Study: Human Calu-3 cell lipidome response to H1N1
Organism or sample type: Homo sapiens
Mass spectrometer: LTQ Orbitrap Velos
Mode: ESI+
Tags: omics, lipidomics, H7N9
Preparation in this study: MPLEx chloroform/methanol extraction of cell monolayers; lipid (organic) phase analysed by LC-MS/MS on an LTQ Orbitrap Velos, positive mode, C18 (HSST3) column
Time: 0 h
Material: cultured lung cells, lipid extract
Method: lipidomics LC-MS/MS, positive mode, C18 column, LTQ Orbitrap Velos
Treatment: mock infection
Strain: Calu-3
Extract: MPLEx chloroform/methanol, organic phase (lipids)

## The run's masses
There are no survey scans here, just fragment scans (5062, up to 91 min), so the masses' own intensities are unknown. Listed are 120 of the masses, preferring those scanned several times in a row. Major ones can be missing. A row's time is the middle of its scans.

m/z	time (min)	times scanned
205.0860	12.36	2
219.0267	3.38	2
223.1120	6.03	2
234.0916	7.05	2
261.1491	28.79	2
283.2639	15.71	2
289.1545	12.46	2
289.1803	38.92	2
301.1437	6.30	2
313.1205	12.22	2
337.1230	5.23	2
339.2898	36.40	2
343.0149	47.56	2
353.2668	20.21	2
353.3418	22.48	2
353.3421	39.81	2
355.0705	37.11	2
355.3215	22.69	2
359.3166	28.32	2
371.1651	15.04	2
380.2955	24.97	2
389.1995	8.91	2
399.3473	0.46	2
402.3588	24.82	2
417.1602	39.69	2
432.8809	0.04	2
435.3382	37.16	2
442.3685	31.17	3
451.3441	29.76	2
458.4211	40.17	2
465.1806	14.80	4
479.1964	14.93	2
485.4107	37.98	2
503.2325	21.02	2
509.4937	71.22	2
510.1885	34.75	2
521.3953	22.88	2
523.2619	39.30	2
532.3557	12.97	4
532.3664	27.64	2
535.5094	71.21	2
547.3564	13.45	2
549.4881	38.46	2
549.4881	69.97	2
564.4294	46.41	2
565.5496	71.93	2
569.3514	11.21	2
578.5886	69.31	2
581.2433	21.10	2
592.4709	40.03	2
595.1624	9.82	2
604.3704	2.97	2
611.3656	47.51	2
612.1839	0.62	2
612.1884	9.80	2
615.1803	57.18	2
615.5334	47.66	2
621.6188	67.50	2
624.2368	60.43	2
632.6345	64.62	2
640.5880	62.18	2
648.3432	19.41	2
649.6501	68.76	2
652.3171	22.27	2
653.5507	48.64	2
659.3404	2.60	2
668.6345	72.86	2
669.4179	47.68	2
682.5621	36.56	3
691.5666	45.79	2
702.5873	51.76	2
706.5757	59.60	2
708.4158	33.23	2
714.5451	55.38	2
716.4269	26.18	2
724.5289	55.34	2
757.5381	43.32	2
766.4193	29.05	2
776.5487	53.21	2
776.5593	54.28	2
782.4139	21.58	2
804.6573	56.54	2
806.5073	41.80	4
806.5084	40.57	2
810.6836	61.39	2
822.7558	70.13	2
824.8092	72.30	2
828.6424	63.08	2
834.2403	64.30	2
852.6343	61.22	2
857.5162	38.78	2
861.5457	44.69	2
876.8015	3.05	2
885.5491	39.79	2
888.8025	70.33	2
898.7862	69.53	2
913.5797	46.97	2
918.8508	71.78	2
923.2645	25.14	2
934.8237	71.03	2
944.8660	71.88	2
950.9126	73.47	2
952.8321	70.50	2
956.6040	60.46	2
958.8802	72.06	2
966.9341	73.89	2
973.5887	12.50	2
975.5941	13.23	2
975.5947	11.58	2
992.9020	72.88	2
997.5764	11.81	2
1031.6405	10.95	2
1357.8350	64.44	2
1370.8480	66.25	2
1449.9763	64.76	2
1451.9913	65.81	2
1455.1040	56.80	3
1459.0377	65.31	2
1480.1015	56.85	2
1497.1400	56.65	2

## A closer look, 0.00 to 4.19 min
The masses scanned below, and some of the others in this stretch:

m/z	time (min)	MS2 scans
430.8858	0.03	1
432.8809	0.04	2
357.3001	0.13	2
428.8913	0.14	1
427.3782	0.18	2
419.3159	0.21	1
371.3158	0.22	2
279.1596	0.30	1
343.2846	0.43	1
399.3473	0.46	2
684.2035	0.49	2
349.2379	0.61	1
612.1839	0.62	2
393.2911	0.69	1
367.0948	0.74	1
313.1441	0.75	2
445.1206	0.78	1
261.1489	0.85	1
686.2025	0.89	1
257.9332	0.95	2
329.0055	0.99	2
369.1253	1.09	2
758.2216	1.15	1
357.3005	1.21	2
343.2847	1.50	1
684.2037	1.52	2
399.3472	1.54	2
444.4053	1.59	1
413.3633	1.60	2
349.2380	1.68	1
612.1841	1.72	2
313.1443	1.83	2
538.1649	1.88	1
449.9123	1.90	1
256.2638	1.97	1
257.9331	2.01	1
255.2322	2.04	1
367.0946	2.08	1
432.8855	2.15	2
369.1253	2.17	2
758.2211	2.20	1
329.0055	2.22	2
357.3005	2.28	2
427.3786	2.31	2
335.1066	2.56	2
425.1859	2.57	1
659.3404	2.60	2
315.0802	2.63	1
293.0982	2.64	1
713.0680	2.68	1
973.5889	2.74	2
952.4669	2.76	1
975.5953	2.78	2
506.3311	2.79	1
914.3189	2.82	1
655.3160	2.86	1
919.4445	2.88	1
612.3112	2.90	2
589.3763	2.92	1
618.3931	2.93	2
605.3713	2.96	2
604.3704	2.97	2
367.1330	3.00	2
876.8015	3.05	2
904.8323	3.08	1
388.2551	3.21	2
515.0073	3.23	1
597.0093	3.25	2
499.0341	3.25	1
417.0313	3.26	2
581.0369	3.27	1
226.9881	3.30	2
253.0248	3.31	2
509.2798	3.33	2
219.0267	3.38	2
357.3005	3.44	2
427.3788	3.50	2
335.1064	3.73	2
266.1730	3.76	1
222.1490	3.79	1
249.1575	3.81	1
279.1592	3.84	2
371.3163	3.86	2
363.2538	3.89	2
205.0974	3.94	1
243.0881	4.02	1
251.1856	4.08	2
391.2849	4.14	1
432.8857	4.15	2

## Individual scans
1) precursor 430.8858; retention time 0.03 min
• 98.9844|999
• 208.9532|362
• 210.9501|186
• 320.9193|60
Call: Reads as inorganic or metal-containing ion. Estimated probability 0.80.

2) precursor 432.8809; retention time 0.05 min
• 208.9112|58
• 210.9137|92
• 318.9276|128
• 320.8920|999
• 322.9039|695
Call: Reads as inorganic or metal-containing ion. A better scan would help confirm this. Estimated probability 0.78.

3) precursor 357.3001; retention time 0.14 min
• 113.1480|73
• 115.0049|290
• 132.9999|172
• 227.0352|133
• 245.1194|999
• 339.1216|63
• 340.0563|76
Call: Ion formula C21H41O4+; adduct and structure open. A better scan would help confirm this. Much of the strong signal is not assigned to this ion.

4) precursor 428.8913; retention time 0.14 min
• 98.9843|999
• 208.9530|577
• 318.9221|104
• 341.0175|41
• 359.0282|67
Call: Likely Tris(1,3-dichloro-2-propyl) phosphate, O=P(OC(CCl)CCl)(OC(CCl)CCl)OC(CCl)CCl or a close isomer (C9H15Cl6O4P, [M+H]+). Estimated probability 0.77. Likely class: Organic phosphoric acids and derivatives.
Assigned peaks:
  208.9530 C3H8Cl2O4P+
Possible structures for C9H15Cl6O4P [M+H]+ (probability):
  Tris(1,3-dichloro-2-propyl) phosphate, O=P(OC(CCl)CCl)(OC(CCl)CCl)OC(CCl)CCl (0.40)
  other (0.60)

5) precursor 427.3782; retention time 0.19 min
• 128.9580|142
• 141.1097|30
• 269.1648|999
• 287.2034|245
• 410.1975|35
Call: Ion formula C26H51O4+; adduct and structure open. A better scan would help confirm this. Much of the strong signal is not assigned to this ion.

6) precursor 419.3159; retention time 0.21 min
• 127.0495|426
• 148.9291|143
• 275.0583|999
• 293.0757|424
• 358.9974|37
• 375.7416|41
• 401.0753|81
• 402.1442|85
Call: Tentative composition C26H43O4+. A better scan would help confirm this. Much of the strong signal is not assigned to this ion.

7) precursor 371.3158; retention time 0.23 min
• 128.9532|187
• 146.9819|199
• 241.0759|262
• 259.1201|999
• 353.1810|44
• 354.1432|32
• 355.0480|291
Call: Ion formula C22H43O4+; adduct and structure open. A better scan would help confirm this. Much of the strong signal is not assigned to this ion.

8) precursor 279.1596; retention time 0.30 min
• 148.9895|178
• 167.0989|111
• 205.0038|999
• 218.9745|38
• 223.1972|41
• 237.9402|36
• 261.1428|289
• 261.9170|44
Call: Ion formula C16H23O4+; adduct and structure open. A better scan would help confirm this. Much of the strong signal is not assigned to this ion.

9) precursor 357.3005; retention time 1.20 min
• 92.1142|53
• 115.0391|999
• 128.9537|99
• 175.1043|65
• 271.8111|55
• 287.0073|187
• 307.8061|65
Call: C21H41O4+; most likely C21H40O4 as [M+H]+. No structure assigned. Estimated probability 0.96. Likely class: Fatty Acyls.
Assigned peaks:
  115.0391 C5H7O3+

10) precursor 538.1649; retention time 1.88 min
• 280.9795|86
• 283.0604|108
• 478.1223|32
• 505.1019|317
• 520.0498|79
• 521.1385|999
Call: Tentative composition C29H29ClNO7+. Estimated probability 0.56.
Assigned peaks:
  521.1385 C29H26ClO7+ (loss of NH3)
  283.0604 C16H11O5+

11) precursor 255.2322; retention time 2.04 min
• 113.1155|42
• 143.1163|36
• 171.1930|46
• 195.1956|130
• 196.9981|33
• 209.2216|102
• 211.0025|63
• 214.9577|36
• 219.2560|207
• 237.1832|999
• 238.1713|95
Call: Tentative composition C16H31O2+. Much of the strong signal is not assigned to this ion.

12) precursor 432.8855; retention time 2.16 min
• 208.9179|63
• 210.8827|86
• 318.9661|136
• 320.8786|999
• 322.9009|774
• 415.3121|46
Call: Reads as inorganic or metal-containing ion. Estimated probability 0.80.

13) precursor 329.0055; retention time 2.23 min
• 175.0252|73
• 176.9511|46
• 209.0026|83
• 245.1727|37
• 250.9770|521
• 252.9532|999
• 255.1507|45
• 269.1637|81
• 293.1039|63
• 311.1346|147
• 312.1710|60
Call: Reads as inorganic or metal-containing ion. A better scan would help confirm this. Estimated probability 0.78.

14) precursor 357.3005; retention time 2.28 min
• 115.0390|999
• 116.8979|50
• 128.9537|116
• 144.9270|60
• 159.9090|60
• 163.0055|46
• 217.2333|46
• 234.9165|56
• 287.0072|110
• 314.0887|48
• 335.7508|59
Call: C21H41O4+; most likely C21H40O4 as [M+H]+. No structure assigned. Estimated probability 0.95. Likely class: Fatty Acyls.
Assigned peaks:
  115.0390 C5H7O3+

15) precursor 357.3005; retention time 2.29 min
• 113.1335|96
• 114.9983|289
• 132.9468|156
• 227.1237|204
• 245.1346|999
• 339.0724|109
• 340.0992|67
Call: Ion formula C21H41O4+; adduct and structure open. A better scan would help confirm this. Much of the strong signal is not assigned to this ion.

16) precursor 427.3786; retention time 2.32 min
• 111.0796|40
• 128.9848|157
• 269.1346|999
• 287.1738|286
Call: Ion formula C26H51O4+; adduct and structure open. A better scan would help confirm this. Much of the strong signal is not assigned to this ion.

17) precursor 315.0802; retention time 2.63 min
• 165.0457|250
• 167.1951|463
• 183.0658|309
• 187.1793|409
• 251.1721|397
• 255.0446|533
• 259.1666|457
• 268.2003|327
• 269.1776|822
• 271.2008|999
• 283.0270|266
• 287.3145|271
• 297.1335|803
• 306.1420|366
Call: Ion formula C10H16N2NaO8+; adduct and structure open. This ion alone may not settle the call.

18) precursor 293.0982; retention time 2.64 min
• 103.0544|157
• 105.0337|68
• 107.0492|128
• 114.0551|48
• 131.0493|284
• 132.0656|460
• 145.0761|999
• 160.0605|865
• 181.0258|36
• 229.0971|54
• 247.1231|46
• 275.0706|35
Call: Likely EDTA, O=C(O)CN(CCN(CC(=O)O)CC(=O)O)CC(=O)O (C10H16N2O8, [M+H]+). Estimated probability 0.87. Likely class: Carboxylic acids and derivatives.
Assigned peaks:
  160.0605 C6H10NO4+ (loss of C4H7NO4)
  145.0761 C9H9N2+
  132.0656 C5H10NO3+ (loss of C5H7NO5)
  131.0493 C9H7O+
  114.0551 C5H8NO2+ (loss of C5H9NO6)
  107.0492 C7H7O+ (loss of C3H10N2O7)
  105.0337 C7H5O+
  103.0544 C8H7+
Possible structures for C10H16N2O8 [M+H]+ (probability):
  EDTA, O=C(O)CN(CCN(CC(=O)O)CC(=O)O)CC(=O)O (0.87)
  C=COON(CCN(CC(=O)O)CC(=O)O)OOC=C (0.03)
  other (0.10)

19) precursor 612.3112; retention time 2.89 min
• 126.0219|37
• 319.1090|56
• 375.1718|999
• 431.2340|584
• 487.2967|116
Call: Formula candidates: C33H46N3O6S+, score 0.13.

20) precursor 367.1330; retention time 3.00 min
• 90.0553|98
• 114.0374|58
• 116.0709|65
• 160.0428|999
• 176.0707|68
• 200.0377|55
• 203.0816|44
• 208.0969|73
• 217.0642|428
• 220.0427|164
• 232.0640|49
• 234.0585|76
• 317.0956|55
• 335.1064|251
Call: Likely COC(=O)C(NC(=O)Cc1ccccc1)C1NC(C(=O)O)C(C)(C)S1 (C17H22N2O5S, [M+H]+). Estimated probability 0.72. Likely class: Carboxylic acids and derivatives.
Assigned peaks:
  335.1064 C16H19N2O4S+ (loss of CH4O)
  317.0956 C16H17N2O3S+
  234.0585 C12H12NO2S+ (loss of C5H11NO3)
  232.0640 C9H14NO4S+ (loss of C8H9NO)
  220.0427 C11H10NO2S+ (loss of C6H13NO3)
  208.0969 C11H14NO3+ (loss of C6H9NO2S)
  203.0816 C11H11N2O2+ (loss of C6H12O3S)
  200.0377 C8H10NO3S+ (loss of C9H13NO2)
  176.0707 C10H10NO2+ (loss of C7H13NO3S)
  160.0428 C6H10NO2S+
  116.0709 C5H10NO2+
  114.0374 C5H8NS+
  90.0553 C3H8NO2+
Possible structures for C17H22N2O5S [M+H]+ (probability):
  COC(=O)C(NC(=O)Cc1ccccc1)C1NC(C(=O)O)C(C)(C)S1 (0.72)
  other (0.28)

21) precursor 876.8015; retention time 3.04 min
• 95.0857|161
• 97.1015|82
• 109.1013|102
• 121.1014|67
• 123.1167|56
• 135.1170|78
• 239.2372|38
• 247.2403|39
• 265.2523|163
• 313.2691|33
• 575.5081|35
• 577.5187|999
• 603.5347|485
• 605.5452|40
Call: triacylglycerol; TG 52:2; C55H102O6; [M+NH4]+.
Assigned peaks:
  603.5347 C39H71O4+
  577.5187 C37H69O4+
  265.2523 C18H33O+
  135.1170 C10H15+
  123.1167 C9H15+
  121.1014 C9H13+
  109.1013 C8H13+
  97.1015 C7H13+
  95.0857 C7H11+

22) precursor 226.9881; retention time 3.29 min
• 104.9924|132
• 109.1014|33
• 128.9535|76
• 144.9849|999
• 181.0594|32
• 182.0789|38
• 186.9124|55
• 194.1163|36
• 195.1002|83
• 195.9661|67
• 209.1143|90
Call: Probably not a sample metabolite as such: salt cluster ion, C4H7O5Na4+. Estimated probability 0.97.

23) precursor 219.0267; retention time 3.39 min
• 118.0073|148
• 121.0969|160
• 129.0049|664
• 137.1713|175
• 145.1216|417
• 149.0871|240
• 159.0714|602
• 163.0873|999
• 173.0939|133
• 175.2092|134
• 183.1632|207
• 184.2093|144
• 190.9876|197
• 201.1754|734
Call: Reads as inorganic or metal-containing ion. A better scan would help confirm this. Estimated probability 0.78.

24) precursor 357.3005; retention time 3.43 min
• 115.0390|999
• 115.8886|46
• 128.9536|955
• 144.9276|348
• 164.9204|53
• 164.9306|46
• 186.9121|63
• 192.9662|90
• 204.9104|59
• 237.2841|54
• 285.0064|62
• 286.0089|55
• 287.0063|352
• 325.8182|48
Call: C21H41O4+; most likely C21H40O4 as [M+H]+. No structure assigned. Much of the strong signal is not assigned to this ion.

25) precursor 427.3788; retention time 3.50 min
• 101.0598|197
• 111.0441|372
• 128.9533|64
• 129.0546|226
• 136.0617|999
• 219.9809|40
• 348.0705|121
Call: Low-mass fragments fit 136.0617 C5H6N5+, 129.0546 C6H9O3+, 111.0441 C6H7O2+, 101.0598 C5H9O2+.

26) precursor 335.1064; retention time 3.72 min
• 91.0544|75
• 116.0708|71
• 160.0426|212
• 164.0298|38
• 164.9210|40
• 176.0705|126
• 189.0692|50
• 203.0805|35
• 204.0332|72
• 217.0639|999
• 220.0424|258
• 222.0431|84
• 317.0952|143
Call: C16H18N2O4S, [M+H]+: Penicillin G or an isomer (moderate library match). CC1(C)SC2C(NC(=O)Cc3ccccc3)C(=O)N2C1C(=O)O. Class: Organic acids and derivatives / Carboxylic acids and derivatives.
Assigned peaks:
  317.0952 C16H17N2O3S+ (loss of H2O)
  220.0424 C11H10NO2S+ (loss of C5H9NO2)
  217.0639 C8H13N2O3S+ (loss of C8H6O)
  176.0705 C10H10NO2+ (loss of C6H9NO2S)
  160.0426 C6H10NO2S+ (loss of C10H9NO2)
  116.0708 C5H10NO2+
  91.0544 C7H7+

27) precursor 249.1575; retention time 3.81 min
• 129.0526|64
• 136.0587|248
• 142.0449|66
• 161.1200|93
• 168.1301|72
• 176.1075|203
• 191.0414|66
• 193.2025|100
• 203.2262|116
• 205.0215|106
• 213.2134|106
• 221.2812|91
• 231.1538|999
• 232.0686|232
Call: Ion formula C12H22N2NaO2+; adduct and structure open. A better scan would help confirm this. Much of the strong signal is not assigned to this ion.

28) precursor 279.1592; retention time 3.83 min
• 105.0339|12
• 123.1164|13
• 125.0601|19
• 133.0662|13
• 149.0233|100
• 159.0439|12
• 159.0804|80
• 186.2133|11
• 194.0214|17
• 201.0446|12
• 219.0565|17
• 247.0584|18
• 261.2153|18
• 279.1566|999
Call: Formula candidates: C16H23O4+, score 0.58. If right, neutral C16H22O4, [M+H]+. Under C16H23O4+: assigned ions: 159.0804 C11H11O+, 149.0233 C8H5O3+, 125.0601 C7H9O2+, 123.1164 C9H15+, 105.0339 C7H5O+.

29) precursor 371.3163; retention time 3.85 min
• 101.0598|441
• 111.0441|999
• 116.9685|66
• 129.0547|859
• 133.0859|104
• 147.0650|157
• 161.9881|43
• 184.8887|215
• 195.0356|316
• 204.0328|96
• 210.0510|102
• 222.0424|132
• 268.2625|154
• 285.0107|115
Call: Tentatively Di(2-ethylhexyl) adipate, CCCCC(CC)COC(=O)CCCCC(=O)OCC(CC)CCCC or a related isomer (C22H42O4, [M+H]+). Estimated probability 0.66. Likely class: Fatty Acyls.
Assigned peaks:
  147.0650 C6H11O4+
  129.0547 C6H9O3+
  111.0441 C6H7O2+
  101.0598 C5H9O2+
Possible structures for C22H42O4 [M+H]+ (probability):
  Di(2-ethylhexyl) adipate, CCCCC(CC)COC(=O)CCCCC(=O)OCC(CC)CCCC (0.36)
  Dioctyl adipate, CCCCCCCCOC(=O)CCCCC(=O)OCCCCCCCC (0.05)
  other (0.59)

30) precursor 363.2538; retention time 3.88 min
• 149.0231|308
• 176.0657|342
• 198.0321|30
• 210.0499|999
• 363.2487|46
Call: Tentative composition C22H35O4+. Much of the strong signal is not assigned to this ion.

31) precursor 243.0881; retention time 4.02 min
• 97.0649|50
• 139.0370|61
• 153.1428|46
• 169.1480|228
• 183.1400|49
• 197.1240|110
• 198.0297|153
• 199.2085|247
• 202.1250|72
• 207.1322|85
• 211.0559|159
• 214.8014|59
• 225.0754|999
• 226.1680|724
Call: Losses from the precursor: C2H7N to 198.0297. Low-mass fragments fit 97.0649 C6H9O+.

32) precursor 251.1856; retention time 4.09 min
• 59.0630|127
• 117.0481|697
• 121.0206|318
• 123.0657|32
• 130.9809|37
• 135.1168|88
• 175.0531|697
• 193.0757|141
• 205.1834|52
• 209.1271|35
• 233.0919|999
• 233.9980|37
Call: Ion formula C12H27O5+; adduct and structure open. A better scan would help confirm this. Much of the strong signal is not assigned to this ion.

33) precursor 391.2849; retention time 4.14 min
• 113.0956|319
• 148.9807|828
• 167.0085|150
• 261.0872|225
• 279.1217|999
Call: Tentative composition C24H39O4+. Much of the strong signal is not assigned to this ion.

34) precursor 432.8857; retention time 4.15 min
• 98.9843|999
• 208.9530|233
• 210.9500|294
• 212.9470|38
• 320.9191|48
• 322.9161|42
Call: Reads as inorganic or metal-containing ion. Estimated probability 0.80.

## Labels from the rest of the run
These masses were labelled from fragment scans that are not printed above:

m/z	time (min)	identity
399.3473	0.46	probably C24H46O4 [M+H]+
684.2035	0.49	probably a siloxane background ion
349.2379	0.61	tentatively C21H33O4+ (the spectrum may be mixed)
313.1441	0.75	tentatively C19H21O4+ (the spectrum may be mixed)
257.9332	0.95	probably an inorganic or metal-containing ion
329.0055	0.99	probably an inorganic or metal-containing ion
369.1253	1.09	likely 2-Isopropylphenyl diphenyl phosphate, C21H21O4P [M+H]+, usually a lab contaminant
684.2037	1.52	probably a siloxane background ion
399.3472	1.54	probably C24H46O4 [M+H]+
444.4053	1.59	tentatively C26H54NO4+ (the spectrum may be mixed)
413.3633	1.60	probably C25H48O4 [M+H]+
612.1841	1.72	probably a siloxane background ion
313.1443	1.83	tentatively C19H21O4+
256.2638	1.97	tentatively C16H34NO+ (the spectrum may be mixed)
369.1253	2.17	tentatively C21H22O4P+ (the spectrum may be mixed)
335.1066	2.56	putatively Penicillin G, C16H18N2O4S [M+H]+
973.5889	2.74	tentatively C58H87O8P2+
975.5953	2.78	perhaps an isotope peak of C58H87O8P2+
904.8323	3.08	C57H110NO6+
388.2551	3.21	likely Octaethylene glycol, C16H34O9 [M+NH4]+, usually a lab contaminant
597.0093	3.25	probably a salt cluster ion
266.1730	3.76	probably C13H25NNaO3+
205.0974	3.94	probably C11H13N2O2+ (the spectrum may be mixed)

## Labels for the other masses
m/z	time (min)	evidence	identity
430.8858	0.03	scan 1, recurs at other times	probably an inorganic or metal-containing ion (perhaps background, or a peak's tail)
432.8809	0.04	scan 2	probably an inorganic or metal-containing ion
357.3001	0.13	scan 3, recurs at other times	probably C21H41O4+ (the spectrum may be mixed) (perhaps background, or a peak's tail)
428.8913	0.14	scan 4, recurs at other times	likely Tris(1,3-dichloro-2-propyl) phosphate or an isomer, C9H15Cl6O4P [M+H]+, usually a lab contaminant (perhaps background, or a peak's tail)
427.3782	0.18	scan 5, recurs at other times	probably C26H51O4+ (the spectrum may be mixed) (perhaps background, or a peak's tail)
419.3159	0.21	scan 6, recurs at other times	tentatively C26H43O4+ (the spectrum may be mixed) (perhaps background, or a peak's tail)
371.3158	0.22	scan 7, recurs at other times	probably C22H43O4+ (the spectrum may be mixed) (perhaps background, or a peak's tail)
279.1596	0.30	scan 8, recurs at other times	probably C16H23O4+ (the spectrum may be mixed) (perhaps background, or a peak's tail)
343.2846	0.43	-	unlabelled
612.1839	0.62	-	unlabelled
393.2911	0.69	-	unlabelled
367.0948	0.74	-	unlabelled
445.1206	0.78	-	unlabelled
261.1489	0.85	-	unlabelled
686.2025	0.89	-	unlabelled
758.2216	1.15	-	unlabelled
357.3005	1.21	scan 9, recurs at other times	probably C21H40O4 [M+H]+ (perhaps background, or a peak's tail)
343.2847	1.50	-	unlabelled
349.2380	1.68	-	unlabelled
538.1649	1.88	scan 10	tentatively C29H29ClNO7+
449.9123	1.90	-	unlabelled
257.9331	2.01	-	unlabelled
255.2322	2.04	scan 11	tentatively C16H31O2+ (the spectrum may be mixed)
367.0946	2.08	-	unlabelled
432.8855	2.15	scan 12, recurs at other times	probably an inorganic or metal-containing ion (perhaps background, or a peak's tail)
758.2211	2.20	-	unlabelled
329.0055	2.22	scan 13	probably an inorganic or metal-containing ion
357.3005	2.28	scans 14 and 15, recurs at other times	probably C21H40O4 [M+H]+ (perhaps background, or a peak's tail)
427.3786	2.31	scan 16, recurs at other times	probably C26H51O4+ (the spectrum may be mixed) (perhaps background, or a peak's tail)
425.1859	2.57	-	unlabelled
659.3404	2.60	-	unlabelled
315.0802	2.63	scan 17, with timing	probably [M+Na]+ of the molecule that gives 293.0982 (likely EDTA), usually a lab contaminant
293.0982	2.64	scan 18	likely EDTA, C10H16N2O8 [M+H]+, usually a lab contaminant
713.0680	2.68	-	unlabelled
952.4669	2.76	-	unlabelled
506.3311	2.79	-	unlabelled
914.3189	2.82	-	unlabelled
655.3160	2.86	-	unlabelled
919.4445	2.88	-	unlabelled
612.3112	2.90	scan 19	unlabelled
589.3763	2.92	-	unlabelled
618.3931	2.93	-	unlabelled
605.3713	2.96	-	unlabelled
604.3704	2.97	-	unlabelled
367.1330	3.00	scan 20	likely COC(=O)C(NC(=O)Cc1ccccc1)C1NC(C(=O)O)C(C)(C)S1, C17H22N2O5S [M+H]+
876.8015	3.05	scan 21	TG 52:2, C55H102O6 [M+NH4]+
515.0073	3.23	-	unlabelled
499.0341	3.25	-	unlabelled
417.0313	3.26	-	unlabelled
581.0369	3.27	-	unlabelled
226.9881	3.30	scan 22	probably a salt cluster ion
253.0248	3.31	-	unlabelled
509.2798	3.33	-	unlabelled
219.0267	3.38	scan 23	probably an inorganic or metal-containing ion
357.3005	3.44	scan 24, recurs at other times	probably C21H40O4 [M+H]+ (the spectrum may be mixed) (perhaps background, or a peak's tail)
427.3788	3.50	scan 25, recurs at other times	unlabelled (perhaps background, or a peak's tail)
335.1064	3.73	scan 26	tentatively Penicillin G or an isomer, C16H18N2O4S [M+H]+
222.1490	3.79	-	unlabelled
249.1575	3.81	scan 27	probably C12H22N2NaO2+ (the spectrum may be mixed)
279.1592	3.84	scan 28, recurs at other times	unlabelled (perhaps background, or a peak's tail)
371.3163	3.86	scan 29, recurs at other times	tentatively Di(2-ethylhexyl) adipate or an isomer, C22H42O4 [M+H]+, usually a lab contaminant (perhaps background, or a peak's tail)
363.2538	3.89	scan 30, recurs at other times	tentatively C22H35O4+ (the spectrum may be mixed) (perhaps background, or a peak's tail)
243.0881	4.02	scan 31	unlabelled
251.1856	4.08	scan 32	probably C12H27O5+ (the spectrum may be mixed)
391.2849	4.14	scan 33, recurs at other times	tentatively C24H39O4+ (the spectrum may be mixed) (perhaps background, or a peak's tail)
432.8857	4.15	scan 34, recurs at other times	probably an inorganic or metal-containing ion (perhaps background, or a peak's tail)

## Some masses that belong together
- At 2.64 min, 2 masses probably come from one molecule, likely EDTA (C10H16N2O8), usually a lab contaminant: 293.0982 [M+H]+ and 315.0802 [M+Na]+.